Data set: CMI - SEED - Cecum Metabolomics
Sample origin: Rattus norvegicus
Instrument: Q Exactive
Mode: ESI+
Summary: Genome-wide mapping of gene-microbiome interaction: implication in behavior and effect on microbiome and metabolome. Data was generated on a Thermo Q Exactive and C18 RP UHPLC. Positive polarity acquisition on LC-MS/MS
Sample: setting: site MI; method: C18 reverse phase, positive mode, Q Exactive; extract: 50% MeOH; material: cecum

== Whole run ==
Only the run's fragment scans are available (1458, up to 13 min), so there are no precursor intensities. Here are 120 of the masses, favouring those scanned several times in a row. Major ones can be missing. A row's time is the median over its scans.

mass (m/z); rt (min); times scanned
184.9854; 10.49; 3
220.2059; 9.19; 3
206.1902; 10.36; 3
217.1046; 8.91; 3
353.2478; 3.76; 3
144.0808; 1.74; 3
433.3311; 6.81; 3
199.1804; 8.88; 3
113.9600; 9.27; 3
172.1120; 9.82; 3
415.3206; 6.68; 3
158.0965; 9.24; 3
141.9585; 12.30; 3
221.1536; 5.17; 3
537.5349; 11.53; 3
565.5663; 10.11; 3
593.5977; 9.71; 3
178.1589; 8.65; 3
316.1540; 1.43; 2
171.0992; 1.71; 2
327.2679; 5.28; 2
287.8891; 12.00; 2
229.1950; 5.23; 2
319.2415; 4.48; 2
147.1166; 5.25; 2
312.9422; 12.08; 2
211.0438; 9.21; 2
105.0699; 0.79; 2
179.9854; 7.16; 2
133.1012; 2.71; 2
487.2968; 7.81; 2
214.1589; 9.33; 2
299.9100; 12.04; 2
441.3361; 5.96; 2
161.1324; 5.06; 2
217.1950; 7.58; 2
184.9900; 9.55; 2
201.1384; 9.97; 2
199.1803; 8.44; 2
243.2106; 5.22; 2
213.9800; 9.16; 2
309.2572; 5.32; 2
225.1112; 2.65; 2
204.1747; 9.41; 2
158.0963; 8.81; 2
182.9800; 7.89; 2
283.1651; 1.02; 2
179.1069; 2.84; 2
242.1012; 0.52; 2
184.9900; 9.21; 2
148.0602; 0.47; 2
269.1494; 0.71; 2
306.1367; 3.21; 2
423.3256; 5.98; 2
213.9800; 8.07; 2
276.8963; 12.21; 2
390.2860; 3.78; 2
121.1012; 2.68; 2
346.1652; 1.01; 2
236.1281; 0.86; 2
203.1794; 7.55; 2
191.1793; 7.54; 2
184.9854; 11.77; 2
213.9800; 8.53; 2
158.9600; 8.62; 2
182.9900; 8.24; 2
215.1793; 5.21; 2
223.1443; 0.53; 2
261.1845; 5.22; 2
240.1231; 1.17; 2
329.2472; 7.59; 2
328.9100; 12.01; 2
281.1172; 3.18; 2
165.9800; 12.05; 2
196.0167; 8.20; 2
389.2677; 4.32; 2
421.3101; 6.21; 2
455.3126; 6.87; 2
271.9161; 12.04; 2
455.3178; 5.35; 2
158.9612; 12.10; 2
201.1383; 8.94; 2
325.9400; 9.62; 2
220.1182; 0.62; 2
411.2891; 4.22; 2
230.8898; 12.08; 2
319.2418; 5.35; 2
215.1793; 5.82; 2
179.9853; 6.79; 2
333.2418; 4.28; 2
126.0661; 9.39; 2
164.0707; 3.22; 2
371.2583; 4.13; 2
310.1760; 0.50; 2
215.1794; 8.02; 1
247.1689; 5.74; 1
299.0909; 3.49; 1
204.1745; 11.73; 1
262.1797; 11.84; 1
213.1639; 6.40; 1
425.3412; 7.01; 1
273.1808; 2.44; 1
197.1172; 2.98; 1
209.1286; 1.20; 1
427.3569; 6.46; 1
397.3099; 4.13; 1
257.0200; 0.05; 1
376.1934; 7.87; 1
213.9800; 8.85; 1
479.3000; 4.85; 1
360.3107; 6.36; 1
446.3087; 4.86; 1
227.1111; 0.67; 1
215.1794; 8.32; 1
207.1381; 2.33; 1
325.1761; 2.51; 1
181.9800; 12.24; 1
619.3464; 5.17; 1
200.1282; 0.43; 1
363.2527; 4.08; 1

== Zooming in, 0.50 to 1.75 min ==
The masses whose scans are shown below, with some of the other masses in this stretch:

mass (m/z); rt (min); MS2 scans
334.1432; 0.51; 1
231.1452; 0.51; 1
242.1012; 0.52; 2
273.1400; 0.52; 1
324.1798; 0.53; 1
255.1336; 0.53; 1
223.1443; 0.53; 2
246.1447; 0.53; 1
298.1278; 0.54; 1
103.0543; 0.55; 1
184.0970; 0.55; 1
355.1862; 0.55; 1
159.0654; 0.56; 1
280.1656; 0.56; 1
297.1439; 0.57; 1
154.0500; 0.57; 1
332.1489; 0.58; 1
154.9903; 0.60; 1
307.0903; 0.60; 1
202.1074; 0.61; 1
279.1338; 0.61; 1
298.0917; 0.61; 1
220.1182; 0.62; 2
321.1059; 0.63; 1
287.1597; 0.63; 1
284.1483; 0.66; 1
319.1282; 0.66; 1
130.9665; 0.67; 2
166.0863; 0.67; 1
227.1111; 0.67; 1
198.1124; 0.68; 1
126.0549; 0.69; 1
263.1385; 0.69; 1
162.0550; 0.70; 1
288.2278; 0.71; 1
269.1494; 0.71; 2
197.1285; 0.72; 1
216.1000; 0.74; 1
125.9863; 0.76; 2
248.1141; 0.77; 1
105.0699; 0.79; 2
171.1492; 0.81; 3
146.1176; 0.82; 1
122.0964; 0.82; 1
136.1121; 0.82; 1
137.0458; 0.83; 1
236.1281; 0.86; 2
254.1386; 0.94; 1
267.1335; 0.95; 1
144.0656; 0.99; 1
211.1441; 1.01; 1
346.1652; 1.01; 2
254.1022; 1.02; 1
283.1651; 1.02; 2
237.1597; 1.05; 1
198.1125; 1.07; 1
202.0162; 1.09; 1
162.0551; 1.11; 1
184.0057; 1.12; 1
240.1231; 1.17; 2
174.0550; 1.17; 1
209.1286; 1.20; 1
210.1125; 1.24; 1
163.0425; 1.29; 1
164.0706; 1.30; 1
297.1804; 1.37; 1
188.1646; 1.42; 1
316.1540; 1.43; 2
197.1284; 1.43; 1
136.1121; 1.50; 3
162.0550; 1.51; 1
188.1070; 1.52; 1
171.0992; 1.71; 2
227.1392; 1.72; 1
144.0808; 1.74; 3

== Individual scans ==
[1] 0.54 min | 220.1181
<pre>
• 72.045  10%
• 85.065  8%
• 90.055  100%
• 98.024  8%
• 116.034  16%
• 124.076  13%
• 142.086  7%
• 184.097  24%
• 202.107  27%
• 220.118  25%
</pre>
Neutral formula C9H17NO5 ([M+H]+); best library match pantothenic acid, SMILES CC(C)(CO)C(O)C(=O)NCCC(=O)O. Belongs to Organooxygen compounds.
Fragment ions:
  220.118: C9H18NO5+ precursor
  202.107: C9H16NO4+
  184.097: C9H14NO3+
  142.086: C7H12NO2+
  124.076: C7H10NO+
  116.034: C4H6NO3+ from *C(=O)NCCC(=O)O
  98.024: C4H4NO2+
  90.055: C3H8NO2+
  85.065: C5H9O+
  72.045: C3H6NO+

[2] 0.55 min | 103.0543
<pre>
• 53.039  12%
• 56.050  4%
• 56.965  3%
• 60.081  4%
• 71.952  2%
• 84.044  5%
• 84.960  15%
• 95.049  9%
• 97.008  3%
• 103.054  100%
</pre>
Ion formula C8H7+; adduct and structure open. A better scan would help confirm this.

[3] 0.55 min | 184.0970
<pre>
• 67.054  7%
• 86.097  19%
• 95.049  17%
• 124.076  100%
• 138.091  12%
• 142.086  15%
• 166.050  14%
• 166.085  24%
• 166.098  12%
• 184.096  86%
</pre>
Appears at about the same time as scan 1, and together they fit one molecule, C9H17NO5, as [M+H]+ there and [M+H-2H2O]+ here. The ion is then C9H14NO3+.
Fragment ions:
  184.096: C9H14NO3+ precursor
  166.085: C9H12NO2+
  142.086: C7H12NO2+
  138.091: C8H12NO+
  124.076: C7H10NO+
  95.049: C6H7O+
  86.097: C5H12N+
  67.054: C5H7+

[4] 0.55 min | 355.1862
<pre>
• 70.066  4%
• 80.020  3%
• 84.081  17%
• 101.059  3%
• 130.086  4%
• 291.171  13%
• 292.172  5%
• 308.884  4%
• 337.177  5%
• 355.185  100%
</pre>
Likely formula C17H26N2O6 ([M+H]+, ion C17H27N2O6+). Confidence 0.72. Likely class: Carboxylic acids and derivatives. A better scan would help confirm this.
Fragment ions:
  355.185: C17H27N2O6+ precursor
  291.171: C16H23N2O3+
  130.086: C6H12NO2+
  101.059: C5H9O2+
  84.081: C5H10N+
  70.066: C4H8N+

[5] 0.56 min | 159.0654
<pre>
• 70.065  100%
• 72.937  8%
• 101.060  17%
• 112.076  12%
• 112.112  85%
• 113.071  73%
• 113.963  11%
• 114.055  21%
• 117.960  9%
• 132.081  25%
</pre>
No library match. No formula scored well. Low-mass fragments fit 114.055 C5H8NO2+, 113.071 C5H9N2O+, 101.060 C5H9O2+.

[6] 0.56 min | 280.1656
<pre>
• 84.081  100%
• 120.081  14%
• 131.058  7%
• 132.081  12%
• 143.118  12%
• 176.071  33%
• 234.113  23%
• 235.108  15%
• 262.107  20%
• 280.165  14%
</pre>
Ion formula C14H22N3O3+; adduct and structure open. Confidence 0.98.
Fragment ions:
  280.165: C14H22N3O3+ precursor
  235.108: C12H15N2O3+
  234.113: C13H16NO3+
  176.071: C10H10NO2+
  143.118: C7H15N2O+
  132.081: C9H10N+
  120.081: C8H10N+
  84.081: C5H10N+

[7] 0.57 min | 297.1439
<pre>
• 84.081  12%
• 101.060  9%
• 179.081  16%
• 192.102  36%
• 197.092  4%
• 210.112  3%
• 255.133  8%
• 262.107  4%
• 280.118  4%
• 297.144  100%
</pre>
Likely formula C14H20N2O5 ([M+H]+, ion C14H21N2O5+). Confidence 0.90. Likely class: Carboxylic acids and derivatives. A better scan would help confirm this.
Chance of each structure for C14H20N2O5 [M+H]+:
  CC(=O)NC(CCCCn1cc(O)c(=O)cc1C)C(=O)O (in silico), p=7%
  CC(=O)NC(CCCCn1ccc(=O)c(O)c1C)C(=O)O (in silico), p=5%
  CC(=O)NC(CCCCNCC(=O)c1ccco1)C(=O)O (in silico), p=4%
  none of these, p=84%
Fragment ions:
  297.144: C14H21N2O5+ precursor
  280.118: C14H18NO5+
  262.107: C14H16NO4+
  255.133: C12H19N2O4+
  210.112: C11H16NO3+
  197.092: C9H13N2O3+
  192.102: C11H14NO2+
  179.081: C9H11N2O2+
  101.060: C5H9O2+
  84.081: C5H10N+

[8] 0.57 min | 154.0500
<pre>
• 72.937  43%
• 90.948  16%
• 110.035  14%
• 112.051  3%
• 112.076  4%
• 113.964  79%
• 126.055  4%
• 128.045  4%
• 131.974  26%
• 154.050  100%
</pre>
Likely inorganic or metal-containing ion. Confidence 0.80.

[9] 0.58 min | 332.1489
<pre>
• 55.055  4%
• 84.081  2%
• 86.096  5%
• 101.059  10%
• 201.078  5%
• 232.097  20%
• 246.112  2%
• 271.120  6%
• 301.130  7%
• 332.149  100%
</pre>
Tentative composition C18H22NO5+. A better scan would help confirm this. Confidence 0.85.
Chance of each structure for C18H21NO5 [M+H]+:
  Undulatine, COc1c2c(cc3c1OCO3)C13CCN(C2)C1CC(OC)C1OC13, p=25%
  COc1c2c(cc3c1C14CCN(C3)C1CC(OC)C1OC14)OCO2, p=5%
  none of these, p=70%
Fragment ions:
  332.149: C18H22NO5+ precursor
  301.130: C17H19NO4+•
  271.120: C16H17NO3+•
  246.112: C14H16NO3+
  232.097: C13H14NO3+
  201.078: C12H11NO2+•
  101.059: C5H9O2+
  86.096: C5H12N+
  84.081: C5H10N+
  55.055: C4H7+

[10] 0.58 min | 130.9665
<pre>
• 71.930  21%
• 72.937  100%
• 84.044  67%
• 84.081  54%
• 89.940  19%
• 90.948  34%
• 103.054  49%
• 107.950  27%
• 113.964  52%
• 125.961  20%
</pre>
Likely iron adduct ion: FeC2H5NO2+. Confidence 0.97.

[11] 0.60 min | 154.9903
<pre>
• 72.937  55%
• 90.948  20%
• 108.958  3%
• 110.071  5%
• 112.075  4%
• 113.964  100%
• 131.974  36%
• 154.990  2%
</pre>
Likely inorganic or metal-containing ion. Confidence 0.80.

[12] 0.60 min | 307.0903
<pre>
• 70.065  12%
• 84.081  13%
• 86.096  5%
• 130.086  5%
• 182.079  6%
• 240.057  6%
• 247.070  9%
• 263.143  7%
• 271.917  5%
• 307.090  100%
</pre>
Tentative composition C12H16N2NaO6+. This ion alone may not settle the call. Confidence 0.72.
Fragment ions:
  307.090: C12H16N2NaO6+ precursor
  247.070: C10H12N2NaO4+
  182.079: C7H13NNaO3+
  130.086: C6H12NO2+
  86.096: C5H12N+
  84.081: C5H10N+
  70.065: C4H8N+

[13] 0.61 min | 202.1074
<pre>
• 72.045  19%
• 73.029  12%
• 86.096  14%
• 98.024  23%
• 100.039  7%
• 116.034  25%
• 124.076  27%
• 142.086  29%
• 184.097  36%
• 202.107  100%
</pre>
Comes out with scan 1, and together they fit one molecule, C9H17NO5, as [M+H]+ there and [M+H-H2O]+ here. C9H17NO5, seen as [M+H-H2O]+. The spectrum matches pantothenic acid, N(CCC(=O)O)C(=O)C(O)C(C)(C)CO (MSI level 2). (Organic oxygen compounds > Organooxygen compounds).
Fragment ions:
  202.107: C9H16NO4+ precursor
  184.097: C9H14NO3+
  142.086: C7H12NO2+
  124.076: C7H10NO+
  116.034: C4H6NO3+ from *C(=O)NCCC(=O)O
  100.039: C4H6NO2+
  98.024: C4H4NO2+
  86.096: C5H12N+
  73.029: C3H5O2+
  72.045: C3H6NO+

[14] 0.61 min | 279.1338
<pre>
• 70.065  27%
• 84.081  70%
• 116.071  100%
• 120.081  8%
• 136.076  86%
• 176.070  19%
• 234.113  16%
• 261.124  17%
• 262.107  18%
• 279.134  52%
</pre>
Elutes with scan 7, and together they fit one molecule, C14H20N2O5, as [M+H]+ there and [M+H-H2O]+ here. Going by this scan only: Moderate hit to tyrosyl-proline, NC(Cc1ccc(O)cc1)C(=O)N1CCCC1C(=O)O; C14H18N2O4 as [M+H]+. The formula is firmer than the structure. (Organic acids and derivatives > Carboxylic acids and derivatives).
Fragment ions:
  279.134: C14H19N2O4+ precursor
  262.107: C14H16NO4+
  234.113: C13H16NO3+
  176.070: C10H10NO2+
  136.076: C8H10NO+
  120.081: C8H10N+
  116.071: C5H10NO2+
  84.081: C5H10N+
  70.065: C4H8N+

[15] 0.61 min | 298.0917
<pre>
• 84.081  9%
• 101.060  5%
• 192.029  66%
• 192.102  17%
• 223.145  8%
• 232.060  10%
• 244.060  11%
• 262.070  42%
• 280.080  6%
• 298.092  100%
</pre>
Likely formula C13H15NO7 ([M+H]+, ion C13H16NO7+). Confidence 0.84.
Fragment ions:
  298.092: C13H16NO7+ precursor
  262.070: C13H12NO5+
  244.060: C13H10NO4+
  232.060: C12H10NO4+
  192.102: C11H14NO2+
  192.029: C9H6NO4+
  101.060: C5H9O2+
  84.081: C5H10N+

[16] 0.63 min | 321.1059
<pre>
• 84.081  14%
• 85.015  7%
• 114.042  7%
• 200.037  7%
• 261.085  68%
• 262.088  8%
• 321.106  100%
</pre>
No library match. No formula scored well. Losses from the precursor: C2H4O2 to 261.085. Low-mass fragments fit 84.081 C5H10N+.

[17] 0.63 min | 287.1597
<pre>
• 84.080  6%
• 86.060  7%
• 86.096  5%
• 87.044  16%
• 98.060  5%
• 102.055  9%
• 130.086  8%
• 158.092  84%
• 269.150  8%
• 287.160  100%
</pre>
Tentative composition C13H23N2O5+. A better scan would help confirm this.

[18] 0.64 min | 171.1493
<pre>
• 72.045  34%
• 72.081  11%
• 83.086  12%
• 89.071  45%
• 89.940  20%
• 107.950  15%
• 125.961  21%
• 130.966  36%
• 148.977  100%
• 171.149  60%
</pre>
Tentative composition C9H19N2O+. Some main peaks are unassigned, so the spectrum may be mixed.

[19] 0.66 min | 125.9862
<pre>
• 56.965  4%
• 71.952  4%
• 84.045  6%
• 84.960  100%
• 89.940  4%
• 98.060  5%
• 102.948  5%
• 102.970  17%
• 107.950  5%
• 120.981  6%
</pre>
Likely calcium adduct ion: CaC3H4NO2+. Confidence 0.65.

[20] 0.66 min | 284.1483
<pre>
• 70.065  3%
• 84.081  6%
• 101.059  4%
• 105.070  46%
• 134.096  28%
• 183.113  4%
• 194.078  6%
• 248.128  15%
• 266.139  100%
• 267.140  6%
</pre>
Likely formula C14H21NO5 ([M+H]+, ion C14H22NO5+). Confidence 0.97.
Chance of each structure for C14H21NO5 [M+H]+:
  3,4,5,6-tetrahydroxy-2-(2-phenylethylamino)hexanal, O=CC(NCCc1ccccc1)C(O)C(O)C(O)CO, p=14%
  OCC1OC(O)(CNCCc2ccccc2)C(O)C1O (in silico), p=5%
  OC1COC(O)(CNCCc2ccccc2)C(O)C1O (in silico), p=5%
  OCC1(O)OC(CNCCc2ccccc2)C(O)C1O, p=3%
  none of these, p=73%
Fragment ions:
  266.139: C14H20NO4+
  248.128: C14H18NO3+
  134.096: C9H12N+
  105.070: C8H9+
  101.059: C5H9O2+
  84.081: C5H10N+

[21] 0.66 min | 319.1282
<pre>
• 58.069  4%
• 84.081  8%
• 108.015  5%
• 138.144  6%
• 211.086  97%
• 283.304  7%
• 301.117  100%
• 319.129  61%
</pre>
Likely formula C16H18N2O5 ([M+H]+, ion C16H19N2O5+). A better scan would help confirm this. Confidence 0.75.
Chance of each structure for C16H18N2O5 [M+H]+:
  1-(9H-pyrido[3,4-b]indol-1-yl)pentane-1,2,3,4,5-pentol, OCC(O)C(O)C(O)C(O)c1nccc2c1[nH]c1ccccc12 (in silico), p=8%
  OCc1cc2c([nH]c3ccccc32)c(C(O)C(O)C(O)CO)n1, p=4%
  1-(1H-perimidin-2-yl)pentane-1,2,3,4,5-pentol, OCC(O)C(O)C(O)C(O)C1=Nc2cccc3cccc(c23)N1, p=3%
  none of these, p=85%
Fragment ions:
  319.129: C16H19N2O5+ precursor
  301.117: C16H17N2O4+
  211.086: C13H11N2O+
  84.081: C5H10N+

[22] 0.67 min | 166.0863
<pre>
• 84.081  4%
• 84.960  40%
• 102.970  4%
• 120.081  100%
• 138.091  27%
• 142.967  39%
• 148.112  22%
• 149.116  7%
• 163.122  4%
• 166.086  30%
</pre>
Likely formula C9H11NO2 ([M+H]+, ion C9H12NO2+). Confidence 0.87.
Chance of each structure:
  Cinnamic acid, O=C(O)C=Cc1ccccc1 as [M+NH4]+, p=10%
  1-methyl-7-oxo-6-oxabicyclo[3.2.1]octane-5-carbonitrile, CC12CCCC(C#N)(C1)OC2=O as [M+H]+, p=4%
  none of these, p=86%
Fragment ions:
  166.086: C9H12NO2+ precursor
  138.091: C8H12NO+
  120.081: C8H10N+
  84.081: C5H10N+

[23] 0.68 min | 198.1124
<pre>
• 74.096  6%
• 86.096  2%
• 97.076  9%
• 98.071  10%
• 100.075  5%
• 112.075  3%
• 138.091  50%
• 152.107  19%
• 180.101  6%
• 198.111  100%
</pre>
Ion formula C10H16NO3+; adduct and structure open. Confidence 1.00.
Fragment ions:
  198.111: C10H16NO3+ precursor
  152.107: C9H14NO+
  138.091: C8H12NO+
  112.075: C6H10NO+
  100.075: C5H10NO+
  86.096: C5H12N+
  74.096: C4H12N+

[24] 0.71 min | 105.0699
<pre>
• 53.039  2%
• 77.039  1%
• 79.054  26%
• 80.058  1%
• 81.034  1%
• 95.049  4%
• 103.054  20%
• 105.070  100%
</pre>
Ion formula C8H9+; adduct and structure open. Possibly formed in the source. Confidence 1.00.
Fragment ions:
  105.070: C8H9+ precursor
  79.054: C6H7+
  53.039: C4H5+

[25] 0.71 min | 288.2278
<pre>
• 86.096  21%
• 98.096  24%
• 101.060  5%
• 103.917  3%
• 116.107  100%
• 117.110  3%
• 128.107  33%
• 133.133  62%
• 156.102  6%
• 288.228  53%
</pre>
Likely formula C14H29N3O3 ([M+H]+, ion C14H30N3O3+). Confidence 0.95. Likely class: Carboxylic acids and derivatives.
Fragment ions:
  288.228: C14H30N3O3+ precursor
  156.102: C8H14NO2+
  133.133: C6H17N2O+
  128.107: C7H14NO+
  116.107: C6H14NO+
  101.060: C5H9O2+
  98.096: C6H12N+
  86.096: C5H12N+

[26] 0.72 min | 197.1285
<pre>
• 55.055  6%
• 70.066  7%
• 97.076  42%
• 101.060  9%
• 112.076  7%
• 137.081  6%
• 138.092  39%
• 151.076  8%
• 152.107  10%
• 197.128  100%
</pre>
Ion formula C10H17N2O2+; adduct and structure open. Confidence 0.90.
Chance of each structure for C10H16N2O2 [M+H]+:
  tert-butyl 2-cyanopyrrolidine-1-carboxylate, CC(C)(C)OC(=O)N1CCCC1C#N, p=26%
  none of these, p=74%
Fragment ions:
  197.128: C10H17N2O2+ precursor
  152.107: C9H14NO+
  151.076: C9H11O2+
  138.092: C8H12NO+
  112.076: C6H10NO+
  101.060: C5H9O2+
  97.076: C5H9N2+
  70.066: C4H8N+
  55.055: C4H7+

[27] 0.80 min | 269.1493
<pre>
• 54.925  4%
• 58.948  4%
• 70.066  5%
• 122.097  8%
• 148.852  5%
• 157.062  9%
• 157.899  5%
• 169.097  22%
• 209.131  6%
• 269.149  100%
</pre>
Tentative composition C13H21N2O4+.

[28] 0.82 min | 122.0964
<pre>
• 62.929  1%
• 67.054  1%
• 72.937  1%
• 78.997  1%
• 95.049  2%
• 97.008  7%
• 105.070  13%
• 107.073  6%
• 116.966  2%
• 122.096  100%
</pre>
Ion formula C8H12N+; adduct and structure open. Confidence 1.00. Likely class: Benzene and substituted derivatives.
Chance of each structure for C8H11N [M+H]+:
  2,6-Xylidine, Cc1cccc(C)c1N, p=12%
  none of these, p=88%
Fragment ions:
  122.096: C8H12N+ precursor
  107.073: C7H9N+•
  105.070: C8H9+
  67.054: C5H7+

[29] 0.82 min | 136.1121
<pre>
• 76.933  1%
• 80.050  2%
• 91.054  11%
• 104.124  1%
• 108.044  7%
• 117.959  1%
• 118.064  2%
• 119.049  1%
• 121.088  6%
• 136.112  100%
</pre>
Ion formula C9H14N+; adduct and structure open. Confidence 1.00.
Fragment ions:
  136.112: C9H14N+ precursor
  121.088: C8H11N+•
  91.054: C7H7+
  80.050: C5H6N+

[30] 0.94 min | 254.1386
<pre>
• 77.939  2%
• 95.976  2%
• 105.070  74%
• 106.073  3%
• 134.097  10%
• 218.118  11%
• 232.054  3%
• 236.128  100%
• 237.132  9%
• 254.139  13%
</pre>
Likely formula C13H19NO4 ([M+H]+, ion C13H20NO4+). Confidence 0.97. Likely class: Benzene and substituted derivatives.
Fragment ions:
  254.139: C13H20NO4+ precursor
  236.128: C13H18NO3+
  218.118: C13H16NO2+
  134.097: C9H12N+
  105.070: C8H9+

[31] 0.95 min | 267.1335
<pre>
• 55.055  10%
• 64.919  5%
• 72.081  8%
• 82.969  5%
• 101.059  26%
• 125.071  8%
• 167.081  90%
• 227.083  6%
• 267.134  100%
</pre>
Tentative composition C13H19N2O4+. Confidence 0.72.
Fragment ions:
  267.134: C13H19N2O4+ precursor
  167.081: C8H11N2O2+
  125.071: C6H9N2O+
  101.059: C5H9O2+
  72.081: C4H10N+
  55.055: C4H7+

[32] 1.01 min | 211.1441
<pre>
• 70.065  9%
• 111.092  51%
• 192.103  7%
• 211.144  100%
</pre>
Likely formula C11H18N2O2 ([M+H]+, ion C11H19N2O2+). Confidence 0.90.
Fragment ions:
  211.144: C11H19N2O2+ precursor
  111.092: C6H11N2+
  70.065: C4H8N+

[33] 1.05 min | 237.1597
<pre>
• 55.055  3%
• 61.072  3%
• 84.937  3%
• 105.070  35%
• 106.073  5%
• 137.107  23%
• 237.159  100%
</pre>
Ion formula C13H21N2O2+; adduct and structure open. Confidence 0.95.
Fragment ions:
  237.159: C13H21N2O2+ precursor
  137.107: C8H13N2+
  105.070: C8H9+
  55.055: C4H7+

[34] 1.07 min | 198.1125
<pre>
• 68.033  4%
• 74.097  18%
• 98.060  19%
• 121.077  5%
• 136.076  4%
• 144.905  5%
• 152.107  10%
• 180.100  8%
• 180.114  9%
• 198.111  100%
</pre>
Ion formula C10H16NO3+; adduct and structure open. Confidence 1.00.
Fragment ions:
  198.111: C10H16NO3+ precursor
  152.107: C9H14NO+
  136.076: C8H10NO+
  98.060: C5H8NO+
  74.097: C4H12N+

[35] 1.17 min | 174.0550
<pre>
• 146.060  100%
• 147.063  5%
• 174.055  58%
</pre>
Likely formula C10H7NO2 ([M+H]+, ion C10H8NO2+). Confidence 0.99.
Chance of each structure for C10H7NO2 [M+H]+:
  2-quinolinecarboxylic acid, O=C(O)c1ccc2ccccc2n1, p=43%
  none of these, p=57%
Fragment ions:
  174.055: C10H8NO2+ precursor
  146.060: C9H8NO+

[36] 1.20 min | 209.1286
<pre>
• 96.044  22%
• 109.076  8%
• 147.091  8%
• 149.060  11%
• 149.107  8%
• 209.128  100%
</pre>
Ion formula C11H17N2O2+; adduct and structure open. Confidence 0.97.
Fragment ions:
  209.128: C11H17N2O2+ precursor
  149.107: C9H13N2+
  149.060: C9H9O2+
  147.091: C9H11N2+
  109.076: C6H9N2+
  96.044: C5H6NO+

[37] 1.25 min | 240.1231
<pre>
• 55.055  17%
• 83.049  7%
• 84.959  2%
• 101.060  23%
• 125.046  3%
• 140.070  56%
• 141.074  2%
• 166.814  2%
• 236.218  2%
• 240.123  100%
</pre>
Ion formula C12H18NO4+; adduct and structure open. Confidence 0.99.
Chance of each structure for C12H17NO4 [M+H]+:
  CCc1c(O)c(=O)ccn1CCCCC(=O)O (in silico), p=17%
  none of these, p=83%
Fragment ions:
  240.123: C12H18NO4+ precursor
  140.070: C7H10NO2+
  101.060: C5H9O2+
  83.049: C5H7O+
  55.055: C4H7+

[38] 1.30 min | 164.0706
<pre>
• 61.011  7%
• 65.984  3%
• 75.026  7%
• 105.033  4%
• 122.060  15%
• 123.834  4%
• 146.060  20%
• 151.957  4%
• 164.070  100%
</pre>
Ion formula C9H10NO2+; adduct and structure open. Confidence 0.99.
Chance of each structure for C9H9NO2 [M+H]+:
  7-Hydroxy-3,4-dihydrocarbostyril, O=C1CCc2ccc(O)cc2N1, p=11%
  5-hydroxy-3,4-dihydro-2(1h)-quinolinone, O=C1CCc2c(O)cccc2N1, p=9%
  O=C1CCc2cccc(O)c2N1, p=6%
  O=C1CCc2cc(O)ccc2N1, p=5%
  none of these, p=69%
Fragment ions:
  164.070: C9H10NO2+ precursor
  146.060: C9H8NO+
  122.060: C7H8NO+
  105.033: C7H5O+

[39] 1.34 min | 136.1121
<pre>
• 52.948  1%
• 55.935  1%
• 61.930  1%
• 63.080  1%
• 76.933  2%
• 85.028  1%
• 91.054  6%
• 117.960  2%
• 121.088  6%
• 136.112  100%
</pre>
Ion formula C9H14N+; adduct and structure open. Confidence 1.00.
Fragment ions:
  136.112: C9H14N+ precursor
  121.088: C8H11N+•
  91.054: C7H7+

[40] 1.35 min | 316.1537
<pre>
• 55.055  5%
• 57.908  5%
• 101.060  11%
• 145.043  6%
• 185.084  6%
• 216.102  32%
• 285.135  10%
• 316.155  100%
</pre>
Ion formula C18H22NO4+; adduct and structure open. Confidence 1.00.
Fragment ions:
  316.155: C18H22NO4+ precursor
  285.135: C17H19NO3+•
  216.102: C13H14NO2+
  185.084: C12H11NO+•
  101.060: C5H9O2+
  55.055: C4H7+

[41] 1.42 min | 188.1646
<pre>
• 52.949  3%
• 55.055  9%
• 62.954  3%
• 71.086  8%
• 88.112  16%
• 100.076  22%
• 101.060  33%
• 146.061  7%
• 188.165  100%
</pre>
Likely formula C10H21NO2 ([M+H]+, ion C10H22NO2+). Confidence 0.97.
Fragment ions:
  188.165: C10H22NO2+ precursor
  101.060: C5H9O2+
  100.076: C5H10NO+
  88.112: C5H14N+
  71.086: C5H11+
  55.055: C4H7+

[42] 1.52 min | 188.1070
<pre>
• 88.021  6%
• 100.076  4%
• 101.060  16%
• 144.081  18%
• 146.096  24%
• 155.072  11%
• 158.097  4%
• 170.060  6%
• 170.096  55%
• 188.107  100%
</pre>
Ion formula C12H14NO+; adduct and structure open. Confidence 1.00.
Fragment ions:
  188.107: C12H14NO+ precursor
  170.096: C12H12N+
  158.097: C11H12N+
  155.072: C11H9N+•
  146.096: C10H12N+
  144.081: C10H10N+
  100.076: C5H10NO+

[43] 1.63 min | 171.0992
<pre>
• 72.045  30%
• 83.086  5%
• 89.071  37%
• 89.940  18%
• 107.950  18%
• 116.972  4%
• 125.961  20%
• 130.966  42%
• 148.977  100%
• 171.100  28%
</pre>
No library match. No formula scored well.

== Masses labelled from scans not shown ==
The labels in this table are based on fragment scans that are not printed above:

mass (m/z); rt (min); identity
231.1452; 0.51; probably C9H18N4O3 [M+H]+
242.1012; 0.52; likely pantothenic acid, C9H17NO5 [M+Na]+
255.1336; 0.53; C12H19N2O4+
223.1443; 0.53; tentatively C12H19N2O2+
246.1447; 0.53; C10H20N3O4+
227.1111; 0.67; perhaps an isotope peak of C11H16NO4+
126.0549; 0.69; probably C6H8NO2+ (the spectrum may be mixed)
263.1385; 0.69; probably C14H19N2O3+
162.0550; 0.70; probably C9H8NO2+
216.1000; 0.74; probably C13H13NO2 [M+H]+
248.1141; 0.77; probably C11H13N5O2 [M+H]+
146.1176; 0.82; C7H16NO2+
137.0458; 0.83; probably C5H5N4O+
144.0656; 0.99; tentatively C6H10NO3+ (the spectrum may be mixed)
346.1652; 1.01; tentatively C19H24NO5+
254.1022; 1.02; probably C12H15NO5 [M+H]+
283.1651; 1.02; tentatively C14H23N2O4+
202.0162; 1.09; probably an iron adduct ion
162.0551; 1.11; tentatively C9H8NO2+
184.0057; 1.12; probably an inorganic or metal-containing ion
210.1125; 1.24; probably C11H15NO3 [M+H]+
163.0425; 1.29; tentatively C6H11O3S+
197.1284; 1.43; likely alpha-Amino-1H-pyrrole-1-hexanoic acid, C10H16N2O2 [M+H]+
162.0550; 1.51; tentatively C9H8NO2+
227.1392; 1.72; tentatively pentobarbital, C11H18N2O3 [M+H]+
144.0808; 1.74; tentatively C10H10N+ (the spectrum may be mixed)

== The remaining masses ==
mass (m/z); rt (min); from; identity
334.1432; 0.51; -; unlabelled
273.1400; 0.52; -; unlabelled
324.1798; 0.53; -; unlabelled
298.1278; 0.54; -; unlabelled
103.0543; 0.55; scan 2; probably C8H7+
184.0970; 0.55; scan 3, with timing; probably [M+H-2H2O]+ of the molecule that gives 220.1182 (putatively pantothenic acid)
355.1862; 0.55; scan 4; probably C17H26N2O6 [M+H]+
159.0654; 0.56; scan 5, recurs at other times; unlabelled (perhaps background, or a peak's tail)
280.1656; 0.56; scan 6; C14H22N3O3+
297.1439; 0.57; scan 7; probably C14H20N2O5 [M+H]+
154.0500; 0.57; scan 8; probably an inorganic or metal-containing ion
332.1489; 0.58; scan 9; tentatively C18H22NO5+
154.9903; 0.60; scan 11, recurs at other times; probably an inorganic or metal-containing ion (perhaps background, or a peak's tail)
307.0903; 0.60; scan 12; tentatively C12H16N2NaO6+
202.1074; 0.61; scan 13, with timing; probably [M+H-H2O]+ of the molecule that gives 220.1182 (putatively pantothenic acid)
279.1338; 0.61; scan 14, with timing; tentatively tyrosyl-proline or an isomer, C14H18N2O4 [M+H]+, though it may just be [M+H-H2O]+ of the molecule that gives 297.1439 (C14H20N2O5)
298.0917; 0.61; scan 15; probably C13H15NO7 [M+H]+
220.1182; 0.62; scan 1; putatively pantothenic acid, C9H17NO5 [M+H]+
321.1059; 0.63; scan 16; unlabelled
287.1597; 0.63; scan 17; tentatively C13H23N2O5+
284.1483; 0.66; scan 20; probably C14H21NO5 [M+H]+
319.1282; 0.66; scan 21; probably C16H18N2O5 [M+H]+
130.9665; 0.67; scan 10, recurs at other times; probably an iron adduct ion (perhaps background, or a peak's tail)
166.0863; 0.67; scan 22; probably C9H11NO2 [M+H]+
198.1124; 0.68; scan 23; C10H16NO3+
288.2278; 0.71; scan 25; probably C14H29N3O3 [M+H]+
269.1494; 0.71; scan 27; tentatively C13H21N2O4+
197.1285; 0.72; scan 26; C10H17N2O2+
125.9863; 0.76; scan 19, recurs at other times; probably a calcium adduct ion (perhaps background, or a peak's tail)
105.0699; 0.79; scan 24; C8H9+
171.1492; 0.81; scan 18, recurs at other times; tentatively C9H19N2O+ (the spectrum may be mixed) (perhaps background, or a peak's tail)
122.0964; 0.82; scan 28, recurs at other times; C8H12N+ (perhaps background, or a peak's tail)
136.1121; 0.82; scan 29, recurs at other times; C9H14N+ (perhaps background, or a peak's tail)
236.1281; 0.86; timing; probably [M+H-H2O]+ of the molecule that gives 254.1386 (C13H19NO4)
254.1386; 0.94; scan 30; probably C13H19NO4 [M+H]+
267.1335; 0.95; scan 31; tentatively C13H19N2O4+
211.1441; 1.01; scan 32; probably C11H18N2O2 [M+H]+
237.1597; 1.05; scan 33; C13H21N2O2+
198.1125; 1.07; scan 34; C10H16NO3+
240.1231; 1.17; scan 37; C12H18NO4+
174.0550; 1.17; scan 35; probably C10H7NO2 [M+H]+
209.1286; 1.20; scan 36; C11H17N2O2+
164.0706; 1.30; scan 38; C9H10NO2+
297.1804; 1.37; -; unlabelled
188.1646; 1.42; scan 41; probably C10H21NO2 [M+H]+
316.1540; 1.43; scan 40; C18H22NO4+
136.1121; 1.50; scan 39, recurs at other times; C9H14N+ (perhaps background, or a peak's tail)
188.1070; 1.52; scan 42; C12H14NO+
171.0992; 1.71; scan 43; unlabelled

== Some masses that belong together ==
- At 0.62 min, 3 masses probably come from one molecule, putatively pantothenic acid (C9H17NO5): 220.1182 [M+H]+, 202.1074 [M+H-H2O]+ and 184.0970 [M+H-2H2O]+.
- At 0.94 min, 2 masses probably come from one molecule, C13H19NO4: 254.1386 [M+H]+ and 236.1281 [M+H-H2O]+.